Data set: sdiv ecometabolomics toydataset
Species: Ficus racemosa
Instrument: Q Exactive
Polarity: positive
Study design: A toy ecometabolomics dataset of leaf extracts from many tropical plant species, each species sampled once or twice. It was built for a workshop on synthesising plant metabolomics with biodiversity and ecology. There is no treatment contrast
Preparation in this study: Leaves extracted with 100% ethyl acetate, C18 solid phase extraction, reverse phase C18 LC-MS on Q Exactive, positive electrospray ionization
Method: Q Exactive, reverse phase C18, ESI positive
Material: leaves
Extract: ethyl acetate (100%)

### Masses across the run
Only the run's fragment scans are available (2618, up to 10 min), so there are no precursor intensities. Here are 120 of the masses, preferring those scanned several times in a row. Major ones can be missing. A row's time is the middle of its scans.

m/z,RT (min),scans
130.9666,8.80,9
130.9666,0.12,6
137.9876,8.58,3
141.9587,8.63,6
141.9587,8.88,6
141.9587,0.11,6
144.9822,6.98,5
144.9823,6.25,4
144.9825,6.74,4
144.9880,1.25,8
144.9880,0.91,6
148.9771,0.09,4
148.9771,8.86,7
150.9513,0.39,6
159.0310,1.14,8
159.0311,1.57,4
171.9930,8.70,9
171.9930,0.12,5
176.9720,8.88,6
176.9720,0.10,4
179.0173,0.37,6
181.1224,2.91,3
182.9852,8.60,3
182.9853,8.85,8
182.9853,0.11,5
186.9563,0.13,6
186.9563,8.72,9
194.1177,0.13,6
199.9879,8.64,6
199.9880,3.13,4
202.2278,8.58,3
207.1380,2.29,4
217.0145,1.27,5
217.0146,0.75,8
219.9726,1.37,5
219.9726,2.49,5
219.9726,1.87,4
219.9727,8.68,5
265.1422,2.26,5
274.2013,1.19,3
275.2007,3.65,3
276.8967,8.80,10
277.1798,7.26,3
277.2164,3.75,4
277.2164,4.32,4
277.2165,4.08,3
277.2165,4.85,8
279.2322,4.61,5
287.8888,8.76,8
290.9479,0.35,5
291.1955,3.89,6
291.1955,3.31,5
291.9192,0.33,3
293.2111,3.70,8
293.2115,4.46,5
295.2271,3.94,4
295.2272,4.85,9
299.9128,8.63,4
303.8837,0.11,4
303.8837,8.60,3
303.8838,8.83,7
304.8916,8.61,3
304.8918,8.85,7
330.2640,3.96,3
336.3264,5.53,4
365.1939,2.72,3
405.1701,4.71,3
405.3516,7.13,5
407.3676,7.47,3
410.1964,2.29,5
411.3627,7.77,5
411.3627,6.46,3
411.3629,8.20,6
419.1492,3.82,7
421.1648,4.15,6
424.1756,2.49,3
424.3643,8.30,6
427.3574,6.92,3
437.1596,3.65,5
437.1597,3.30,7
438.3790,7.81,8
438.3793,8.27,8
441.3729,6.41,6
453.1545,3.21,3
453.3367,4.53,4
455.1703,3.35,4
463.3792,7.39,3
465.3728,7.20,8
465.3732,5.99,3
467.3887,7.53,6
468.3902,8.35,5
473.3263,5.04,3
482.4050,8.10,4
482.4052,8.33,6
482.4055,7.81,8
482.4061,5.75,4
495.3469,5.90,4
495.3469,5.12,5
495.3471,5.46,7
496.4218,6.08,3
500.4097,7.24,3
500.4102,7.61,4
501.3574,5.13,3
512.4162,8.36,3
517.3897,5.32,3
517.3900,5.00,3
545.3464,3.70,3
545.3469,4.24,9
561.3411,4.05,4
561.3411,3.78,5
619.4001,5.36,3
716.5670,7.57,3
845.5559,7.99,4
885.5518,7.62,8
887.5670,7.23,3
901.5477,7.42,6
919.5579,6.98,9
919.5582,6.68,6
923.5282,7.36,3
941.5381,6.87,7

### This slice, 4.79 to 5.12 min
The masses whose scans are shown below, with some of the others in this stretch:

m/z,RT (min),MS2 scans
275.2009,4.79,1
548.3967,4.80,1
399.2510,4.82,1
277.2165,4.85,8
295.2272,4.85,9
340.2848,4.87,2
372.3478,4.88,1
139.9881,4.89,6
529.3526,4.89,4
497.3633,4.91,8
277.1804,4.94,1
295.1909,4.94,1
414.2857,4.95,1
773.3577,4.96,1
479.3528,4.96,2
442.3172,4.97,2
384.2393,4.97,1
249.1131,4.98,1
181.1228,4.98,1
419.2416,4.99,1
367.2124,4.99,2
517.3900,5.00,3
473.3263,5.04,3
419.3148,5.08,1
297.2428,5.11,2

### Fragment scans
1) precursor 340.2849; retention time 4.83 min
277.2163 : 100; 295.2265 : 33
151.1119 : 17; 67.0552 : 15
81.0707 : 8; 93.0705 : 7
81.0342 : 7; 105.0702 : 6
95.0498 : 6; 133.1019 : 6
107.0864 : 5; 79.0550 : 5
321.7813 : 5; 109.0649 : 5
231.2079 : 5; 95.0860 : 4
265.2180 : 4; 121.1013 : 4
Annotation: C20H38NO3+; most likely C20H34O3 as [M+NH4]+. No structure assigned.

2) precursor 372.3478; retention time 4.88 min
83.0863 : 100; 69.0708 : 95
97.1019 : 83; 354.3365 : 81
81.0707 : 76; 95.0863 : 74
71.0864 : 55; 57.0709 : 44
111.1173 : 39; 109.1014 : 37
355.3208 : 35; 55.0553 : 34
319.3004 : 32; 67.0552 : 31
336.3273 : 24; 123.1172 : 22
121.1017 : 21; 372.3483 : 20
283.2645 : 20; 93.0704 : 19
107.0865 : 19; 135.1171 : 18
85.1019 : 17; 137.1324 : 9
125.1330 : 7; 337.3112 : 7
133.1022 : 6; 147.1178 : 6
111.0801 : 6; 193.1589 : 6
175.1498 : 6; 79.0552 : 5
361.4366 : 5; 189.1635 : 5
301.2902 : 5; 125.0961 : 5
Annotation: Composition C22H46NO3+; not identified further.
Peak formulas, by exact mass: 55.0553 C4H7+ | 57.0709 C4H9+ | 67.0552 C5H7+ | 69.0708 C5H9+ | 71.0864 C5H11+ | 79.0552 C6H7+ | 81.0707 C6H9+ | 83.0863 C6H11+ | 85.1019 C6H13+ | 93.0704 C7H9+ | 95.0863 C7H11+ | 97.1019 C7H13+ | 107.0865 C8H11+ | 109.1014 C8H13+ | 111.0801 C7H11O+ | 111.1173 C8H15+ | 123.1172 C9H15+ | 125.0961 C8H13O+ | 125.1330 C9H17+ | 135.1171 C10H15+ | 137.1324 C10H17+ | 147.1178 C11H15+ | 175.1498 C13H19+ | 193.1589 C13H21O+ | 283.2645 C18H35O2+ | 301.2902 C22H37+ | 319.3004 C22H39O+ | 336.3273 C22H42NO+ | 337.3112 C22H41O2+ | 372.3483 C22H46NO3+ precursor

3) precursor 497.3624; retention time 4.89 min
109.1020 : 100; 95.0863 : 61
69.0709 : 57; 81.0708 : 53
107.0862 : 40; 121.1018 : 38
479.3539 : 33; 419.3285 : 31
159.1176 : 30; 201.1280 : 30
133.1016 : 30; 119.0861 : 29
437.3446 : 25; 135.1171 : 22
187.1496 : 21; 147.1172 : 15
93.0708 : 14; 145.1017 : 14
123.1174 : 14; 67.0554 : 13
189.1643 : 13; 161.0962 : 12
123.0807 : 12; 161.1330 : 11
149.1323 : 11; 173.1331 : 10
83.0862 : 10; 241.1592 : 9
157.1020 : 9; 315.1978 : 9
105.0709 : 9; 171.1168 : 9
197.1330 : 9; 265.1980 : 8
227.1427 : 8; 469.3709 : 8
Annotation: Neutral losses: H2O to 479.3539. Small ions: 173.1331 C13H17+, 161.1330 C12H17+, 159.1176 C12H15+, 157.1020 C12H13+, 147.1172 C11H15+, 145.1017 C11H13+, 135.1171 C10H15+, 123.1174 C9H15+, 123.0807 C8H11O+, 119.0861 C9H11+, 109.1020 C8H13+, 107.0862 C8H11+, 105.0709 C8H9+, 95.0863 C7H11+, 93.0708 C7H9+, 83.0862 C6H11+, 81.0708 C6H9+.

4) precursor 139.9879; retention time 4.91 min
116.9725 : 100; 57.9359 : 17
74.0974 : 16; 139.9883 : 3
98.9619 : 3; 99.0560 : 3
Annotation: Likely inorganic or metal-containing ion. A better scan would help confirm this.

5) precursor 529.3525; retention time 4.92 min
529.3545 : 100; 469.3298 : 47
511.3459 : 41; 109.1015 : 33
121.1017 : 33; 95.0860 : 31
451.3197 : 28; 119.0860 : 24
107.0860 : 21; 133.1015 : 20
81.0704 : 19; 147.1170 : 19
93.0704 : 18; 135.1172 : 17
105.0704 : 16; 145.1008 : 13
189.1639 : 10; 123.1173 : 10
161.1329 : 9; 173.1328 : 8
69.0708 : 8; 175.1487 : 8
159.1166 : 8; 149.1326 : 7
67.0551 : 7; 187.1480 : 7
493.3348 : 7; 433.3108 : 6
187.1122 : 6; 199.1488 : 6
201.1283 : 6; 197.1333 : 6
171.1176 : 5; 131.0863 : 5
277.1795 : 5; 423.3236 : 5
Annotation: Composition C32H49O6+; not identified further.
Peak formulas, by exact mass: 67.0551 C5H7+ | 69.0708 C5H9+ | 81.0704 C6H9+ | 93.0704 C7H9+ | 95.0860 C7H11+ | 105.0704 C8H9+ | 107.0860 C8H11+ | 109.1015 C8H13+ | 119.0860 C9H11+ | 123.1173 C9H15+ | 131.0863 C10H11+ | 135.1172 C10H15+ | 147.1170 C11H15+ | 149.1326 C11H17+ | 159.1166 C12H15+ | 161.1329 C12H17+ | 171.1176 C13H15+ | 173.1328 C13H17+ | 175.1487 C13H19+ | 187.1122 C13H15O+ | 187.1480 C14H19+ | 189.1639 C14H21+ | 197.1333 C15H17+ | 199.1488 C15H19+ | 201.1283 C14H17O+ | 433.3108 C30H41O2+ | 493.3348 C32H45O4+ | 529.3545 C32H49O6+ precursor

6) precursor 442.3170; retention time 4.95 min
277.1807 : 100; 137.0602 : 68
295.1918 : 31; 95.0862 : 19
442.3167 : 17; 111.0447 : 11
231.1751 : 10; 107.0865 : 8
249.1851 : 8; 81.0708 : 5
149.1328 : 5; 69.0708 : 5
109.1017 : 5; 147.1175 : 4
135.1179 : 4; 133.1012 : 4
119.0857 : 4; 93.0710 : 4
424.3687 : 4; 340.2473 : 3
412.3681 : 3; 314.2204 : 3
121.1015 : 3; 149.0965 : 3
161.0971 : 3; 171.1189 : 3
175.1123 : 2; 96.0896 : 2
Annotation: C24H44NO6+; most likely C24H40O6 as [M+NH4]+. No structure assigned. A better scan would help confirm this.
Peak formulas, by exact mass: 69.0708 C5H9+ | 81.0708 C6H9+ | 95.0862 C7H11+ | 107.0865 C8H11+ | 109.1017 C8H13+ | 111.0447 C6H7O2+ | 135.1179 C10H15+ | 137.0602 C8H9O2+ | 147.1175 C11H15+ | 149.1328 C11H17+ | 231.1751 C16H23O+ | 249.1851 C16H25O2+ | 295.1918 C17H27O4+ | 442.3167 C24H44NO6+ precursor

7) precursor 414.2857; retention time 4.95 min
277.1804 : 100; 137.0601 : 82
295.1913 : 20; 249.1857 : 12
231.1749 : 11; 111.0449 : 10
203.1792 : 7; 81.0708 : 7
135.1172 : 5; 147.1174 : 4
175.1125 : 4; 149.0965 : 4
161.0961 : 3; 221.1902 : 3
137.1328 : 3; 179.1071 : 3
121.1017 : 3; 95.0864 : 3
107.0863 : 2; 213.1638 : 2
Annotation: Best ion formula, uncertain: C22H40NO6+. A better scan would help confirm this.
Peak formulas, by exact mass: 81.0708 C6H9+ | 111.0449 C6H7O2+ | 135.1172 C10H15+ | 137.0601 C8H9O2+ | 147.1174 C11H15+ | 175.1125 C12H15O+ | 249.1857 C16H25O2+ | 295.1913 C17H27O4+

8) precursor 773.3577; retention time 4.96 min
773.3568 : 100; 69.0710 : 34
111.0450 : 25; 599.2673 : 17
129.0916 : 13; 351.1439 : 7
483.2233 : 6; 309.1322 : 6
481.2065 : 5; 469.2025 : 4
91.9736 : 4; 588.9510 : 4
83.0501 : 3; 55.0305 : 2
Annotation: Small ions: 129.0916 C7H13O2+, 111.0450 C6H7O2+, 83.0501 C5H7O+.

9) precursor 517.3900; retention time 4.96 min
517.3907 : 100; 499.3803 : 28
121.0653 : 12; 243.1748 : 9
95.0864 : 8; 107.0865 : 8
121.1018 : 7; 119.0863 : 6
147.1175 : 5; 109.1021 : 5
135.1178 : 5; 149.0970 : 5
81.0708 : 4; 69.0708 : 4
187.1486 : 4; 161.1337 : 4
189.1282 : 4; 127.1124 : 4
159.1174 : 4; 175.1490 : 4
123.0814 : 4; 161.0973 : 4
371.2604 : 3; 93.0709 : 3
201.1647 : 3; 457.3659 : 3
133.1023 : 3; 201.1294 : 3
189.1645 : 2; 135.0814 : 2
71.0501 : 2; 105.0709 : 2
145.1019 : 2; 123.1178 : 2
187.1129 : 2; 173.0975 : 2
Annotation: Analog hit: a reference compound | CC(=O)OC(C)(C)C1CCC(C)(C2CCC3(C)C2CCC2C4(C)CCC(=O)C(C)(C)C4CCC23C)O1 | [M+H]+ | delta +15.9949 | +O. Ion C32H53O5+, neutral C32H52O5. Treat the relationship as a lead only.
Peak formulas, by exact mass: 69.0708 C5H9+ | 71.0501 C4H7O+ | 81.0708 C6H9+ | 93.0709 C7H9+ | 95.0864 C7H11+ | 105.0709 C8H9+ | 107.0865 C8H11+ | 109.1021 C8H13+ | 119.0863 C9H11+ | 121.0653 C8H9O+ | 123.0814 C8H11O+ | 123.1178 C9H15+ | 127.1124 C8H15O+ | 135.0814 C9H11O+ | 135.1178 C10H15+ | 145.1019 C11H13+ | 147.1175 C11H15+ | 149.0970 C10H13O+ | 159.1174 C12H15+ | 161.0973 C11H13O+ | 161.1337 C12H17+ | 175.1490 C13H19+ | 187.1486 C14H19+ | 189.1282 C13H17O+ | 189.1645 C14H21+ | 201.1647 C15H21+ | 243.1748 C17H23O+ | 499.3803 C32H51O4+ | 517.3907 C32H53O5+ precursor

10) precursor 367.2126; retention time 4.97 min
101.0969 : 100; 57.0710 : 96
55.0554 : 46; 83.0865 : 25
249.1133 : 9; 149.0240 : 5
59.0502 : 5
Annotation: [M+H]+, C20H30O6, CCCCOCCOC(=O)c1ccccc1C(=O)OCCOCCCC, Bis(2-butoxyethyl) phthalate [level 2].
Peak formulas, by exact mass: 55.0554 C4H7+ | 57.0710 C4H9+ (piece *CCCC) | 59.0502 C3H7O+ | 83.0865 C6H11+ | 101.0969 C6H13O+ (piece *CCOCCCC) | 149.0240 C8H5O3+

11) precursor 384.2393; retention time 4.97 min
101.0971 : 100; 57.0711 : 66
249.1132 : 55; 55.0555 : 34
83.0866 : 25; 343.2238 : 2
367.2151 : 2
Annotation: Appears at about the same time as scan 10, and the two masses fit one molecule, C20H30O6, as [M+H]+ there and [M+NH4]+ here. C20H30O6, seen as [M+NH4]+. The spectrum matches Bis(2-butoxyethyl) phthalate, O=C(OCCOCCCC)c1ccccc1C(=O)OCCOCCCC (MSI level 2). Isomers are not excluded.
Peak formulas, by exact mass: 57.0711 C4H9+ (piece *CCCC) | 83.0866 C6H11+ | 101.0971 C6H13O+ (piece *CCOCCCC)

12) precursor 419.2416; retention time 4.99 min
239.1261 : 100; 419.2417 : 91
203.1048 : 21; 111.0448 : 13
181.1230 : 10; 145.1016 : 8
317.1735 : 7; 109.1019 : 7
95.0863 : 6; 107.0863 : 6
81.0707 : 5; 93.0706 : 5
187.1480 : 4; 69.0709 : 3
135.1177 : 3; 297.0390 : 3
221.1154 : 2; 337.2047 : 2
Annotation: C22H36NaO6+; most likely C22H36O6 as [M+Na]+. No structure assigned. A better scan would help confirm this.
Peak formulas, by exact mass: 81.0707 C6H9+ | 93.0706 C7H9+ | 95.0863 C7H11+ | 107.0863 C8H11+ | 109.1019 C8H13+ | 111.0448 C6H7O2+ | 145.1016 C11H13+ | 181.1230 C11H17O2+ | 187.1480 C14H19+ | 203.1048 C11H16NaO2+ | 239.1261 C11H20NaO4+ | 317.1735 C17H26NaO4+ | 419.2417 C22H36NaO6+ precursor

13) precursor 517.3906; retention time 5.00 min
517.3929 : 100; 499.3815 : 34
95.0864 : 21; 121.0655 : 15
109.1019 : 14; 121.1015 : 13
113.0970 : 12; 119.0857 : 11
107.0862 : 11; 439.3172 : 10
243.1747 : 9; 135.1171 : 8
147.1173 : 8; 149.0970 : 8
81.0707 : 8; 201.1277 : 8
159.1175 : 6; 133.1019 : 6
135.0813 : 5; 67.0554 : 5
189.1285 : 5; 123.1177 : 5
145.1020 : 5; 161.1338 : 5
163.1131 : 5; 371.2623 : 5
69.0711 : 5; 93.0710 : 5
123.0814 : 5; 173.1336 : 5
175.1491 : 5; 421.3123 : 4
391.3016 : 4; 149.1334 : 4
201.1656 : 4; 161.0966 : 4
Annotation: Best ion formula, uncertain: C32H53O5+.
Peak formulas, by exact mass: 67.0554 C5H7+ | 69.0711 C5H9+ | 81.0707 C6H9+ | 93.0710 C7H9+ | 95.0864 C7H11+ | 107.0862 C8H11+ | 109.1019 C8H13+ | 113.0970 C7H13O+ | 119.0857 C9H11+ | 121.0655 C8H9O+ | 123.0814 C8H11O+ | 123.1177 C9H15+ | 135.0813 C9H11O+ | 135.1171 C10H15+ | 145.1020 C11H13+ | 147.1173 C11H15+ | 149.0970 C10H13O+ | 149.1334 C11H17+ | 159.1175 C12H15+ | 161.0966 C11H13O+ | 161.1338 C12H17+ | 163.1131 C11H15O+ | 173.1336 C13H17+ | 175.1491 C13H19+ | 189.1285 C13H17O+ | 201.1277 C14H17O+ | 201.1656 C15H21+ | 243.1747 C17H23O+ | 421.3123 C29H41O2+ | 499.3815 C32H51O4+ | 517.3929 C32H53O5+ precursor

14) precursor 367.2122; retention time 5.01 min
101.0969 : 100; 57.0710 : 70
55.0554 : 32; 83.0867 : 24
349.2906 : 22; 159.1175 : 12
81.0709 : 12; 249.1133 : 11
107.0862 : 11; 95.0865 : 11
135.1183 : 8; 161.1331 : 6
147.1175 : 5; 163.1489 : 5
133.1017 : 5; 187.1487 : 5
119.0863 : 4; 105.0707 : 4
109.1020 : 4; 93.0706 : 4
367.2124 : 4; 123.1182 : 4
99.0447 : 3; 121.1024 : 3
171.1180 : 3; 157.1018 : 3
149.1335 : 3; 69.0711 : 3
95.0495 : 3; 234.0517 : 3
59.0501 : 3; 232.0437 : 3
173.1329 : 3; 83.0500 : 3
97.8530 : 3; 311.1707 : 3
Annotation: [M+H]+ of C20H30O6; a weak lead is Bis(2-butoxyethyl) phthalate, CCCCOCCOC(=O)c1ccccc1C(=O)OCCOCCCC or something close to it. Likely class: Benzene and substituted derivatives.
Chance of each structure for C20H30O6 [M+H]+: Bis(2-butoxyethyl) phthalate, CCCCOCCOC(=O)c1ccccc1C(=O)OCCOCCCC, p=25% | not listed, p=75%
Peak formulas, by exact mass: 55.0554 C4H7+ | 57.0710 C4H9+ | 81.0709 C6H9+ | 83.0867 C6H11+ | 95.0865 C7H11+ | 101.0969 C6H13O+ | 105.0707 C8H9+ | 107.0862 C8H11+ | 109.1020 C8H13+ | 119.0863 C9H11+ | 135.1183 C10H15+ | 147.1175 C11H15+ | 159.1175 C12H15+ | 161.1331 C12H17+ | 163.1489 C12H19+ | 187.1487 C14H19+ | 249.1133 C14H17O4+ | 367.2124 C20H31O6+ precursor

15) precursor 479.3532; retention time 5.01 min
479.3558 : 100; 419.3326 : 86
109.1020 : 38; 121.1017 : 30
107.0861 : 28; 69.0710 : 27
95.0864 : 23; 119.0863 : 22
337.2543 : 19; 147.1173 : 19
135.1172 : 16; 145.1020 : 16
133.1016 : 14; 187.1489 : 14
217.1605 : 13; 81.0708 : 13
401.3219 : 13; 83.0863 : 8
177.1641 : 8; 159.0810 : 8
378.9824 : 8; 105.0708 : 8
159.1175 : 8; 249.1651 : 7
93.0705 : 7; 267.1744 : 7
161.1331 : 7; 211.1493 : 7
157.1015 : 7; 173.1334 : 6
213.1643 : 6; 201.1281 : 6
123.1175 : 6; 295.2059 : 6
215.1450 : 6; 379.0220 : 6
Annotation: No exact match. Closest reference: methyl betulonate, C=C(C)C1CCC2(C(=O)OC)CCC3(C)C(CCC4C5(C)CCC(=O)C(C)(C)C5CCC43C)C12 ([M+H-H2O]+ 451.3571), shifted by +27.9949 (+CO). That gives C32H47O3+. The link is tentative.
Peak formulas, by exact mass: 69.0710 C5H9+ | 81.0708 C6H9+ | 83.0863 C6H11+ | 93.0705 C7H9+ | 95.0864 C7H11+ | 105.0708 C8H9+ | 107.0861 C8H11+ | 109.1020 C8H13+ | 119.0863 C9H11+ | 123.1175 C9H15+ | 135.1172 C10H15+ | 145.1020 C11H13+ | 147.1173 C11H15+ | 157.1015 C12H13+ | 159.0810 C11H11O+ | 159.1175 C12H15+ | 161.1331 C12H17+ | 173.1334 C13H17+ | 177.1641 C13H21+ | 187.1489 C14H19+ | 201.1281 C14H17O+ | 213.1643 C16H21+ | 217.1605 C15H21O+ | 295.2059 C21H27O+ | 419.3326 C30H43O+ | 479.3558 C32H47O3+ precursor

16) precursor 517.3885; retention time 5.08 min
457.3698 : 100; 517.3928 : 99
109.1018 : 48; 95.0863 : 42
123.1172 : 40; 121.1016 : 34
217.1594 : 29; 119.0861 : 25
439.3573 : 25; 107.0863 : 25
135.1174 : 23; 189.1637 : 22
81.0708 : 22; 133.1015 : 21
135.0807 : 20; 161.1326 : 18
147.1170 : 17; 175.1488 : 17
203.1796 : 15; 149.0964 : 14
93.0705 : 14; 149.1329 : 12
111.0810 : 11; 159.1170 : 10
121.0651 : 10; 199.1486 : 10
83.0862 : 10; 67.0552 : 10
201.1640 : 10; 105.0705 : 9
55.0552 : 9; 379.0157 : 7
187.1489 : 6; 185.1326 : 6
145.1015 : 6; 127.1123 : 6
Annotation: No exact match. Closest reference: 2a-Acetoxy-3,22-stictandione, CC(=O)OC1CC2(C)C(CCC3(C)C2CCC2C4(C)CCC(C)(C)C(=O)C4CCC23C)C(C)(C)C1=O ([M+H]+ 499.3782), shifted by +18.0106 (+H2O). That gives C32H53O5+. Reads as water added: a hydrated form, or a less dehydrated ion of the same compound. The scaffold is a hypothesis.
Peak formulas, by exact mass: 67.0552 C5H7+ | 81.0708 C6H9+ | 83.0862 C6H11+ | 93.0705 C7H9+ | 95.0863 C7H11+ | 105.0705 C8H9+ | 107.0863 C8H11+ | 109.1018 C8H13+ | 111.0810 C7H11O+ | 119.0861 C9H11+ | 123.1172 C9H15+ | 127.1123 C8H15O+ | 135.0807 C9H11O+ | 135.1174 C10H15+ | 145.1015 C11H13+ | 147.1170 C11H15+ | 149.0964 C10H13O+ | 149.1329 C11H17+ | 159.1170 C12H15+ | 161.1326 C12H17+ | 175.1488 C13H19+ | 187.1489 C14H19+ | 189.1637 C14H21+ | 199.1486 C15H19+ | 201.1640 C15H21+ | 203.1796 C15H23+ | 217.1594 C15H21O+ | 457.3698 C30H49O3+ | 517.3928 C32H53O5+ precursor

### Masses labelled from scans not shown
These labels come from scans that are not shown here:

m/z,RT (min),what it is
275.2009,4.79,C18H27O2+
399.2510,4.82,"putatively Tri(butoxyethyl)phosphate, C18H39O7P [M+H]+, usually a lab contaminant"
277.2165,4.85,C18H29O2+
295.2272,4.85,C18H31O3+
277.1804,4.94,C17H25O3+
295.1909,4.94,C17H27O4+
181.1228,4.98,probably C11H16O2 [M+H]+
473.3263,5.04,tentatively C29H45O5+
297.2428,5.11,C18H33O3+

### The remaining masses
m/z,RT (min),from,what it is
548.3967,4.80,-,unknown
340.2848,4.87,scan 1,probably C20H34O3 [M+NH4]+
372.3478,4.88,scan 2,C22H46NO3+
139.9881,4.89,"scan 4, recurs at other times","probably an inorganic or metal-containing ion (perhaps background, or a peak's tail)"
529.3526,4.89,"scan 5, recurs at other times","C32H49O6+ (perhaps background, or a peak's tail)"
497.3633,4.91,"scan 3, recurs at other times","unknown (perhaps background, or a peak's tail)"
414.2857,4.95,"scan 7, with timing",probably [M+NH4]+ of the molecule that gives 419.2416 (C22H36O6)
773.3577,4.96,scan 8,unknown
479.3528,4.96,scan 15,C32H47O3+
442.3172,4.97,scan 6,probably C24H40O6 [M+NH4]+
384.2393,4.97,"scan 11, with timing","probably [M+NH4]+ of the molecule that gives 367.2124 (putatively Bis(2-butoxyethyl) phthalate), usually a lab contaminant"
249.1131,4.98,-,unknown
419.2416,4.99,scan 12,probably C22H36O6 [M+Na]+
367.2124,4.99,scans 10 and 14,"putatively Bis(2-butoxyethyl) phthalate, C20H30O6 [M+H]+, usually a lab contaminant"
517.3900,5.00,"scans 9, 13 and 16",probably C32H52O5 [M+H]+
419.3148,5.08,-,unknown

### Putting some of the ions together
- At 4.99 min, 2 masses probably come from one molecule, C22H36O6: 419.2416 [M+Na]+ and 414.2857 [M+NH4]+.
- At 4.99 min, 2 masses probably come from one molecule, putatively Bis(2-butoxyethyl) phthalate (C20H30O6), usually a lab contaminant: 367.2124 [M+H]+ and 384.2393 [M+NH4]+.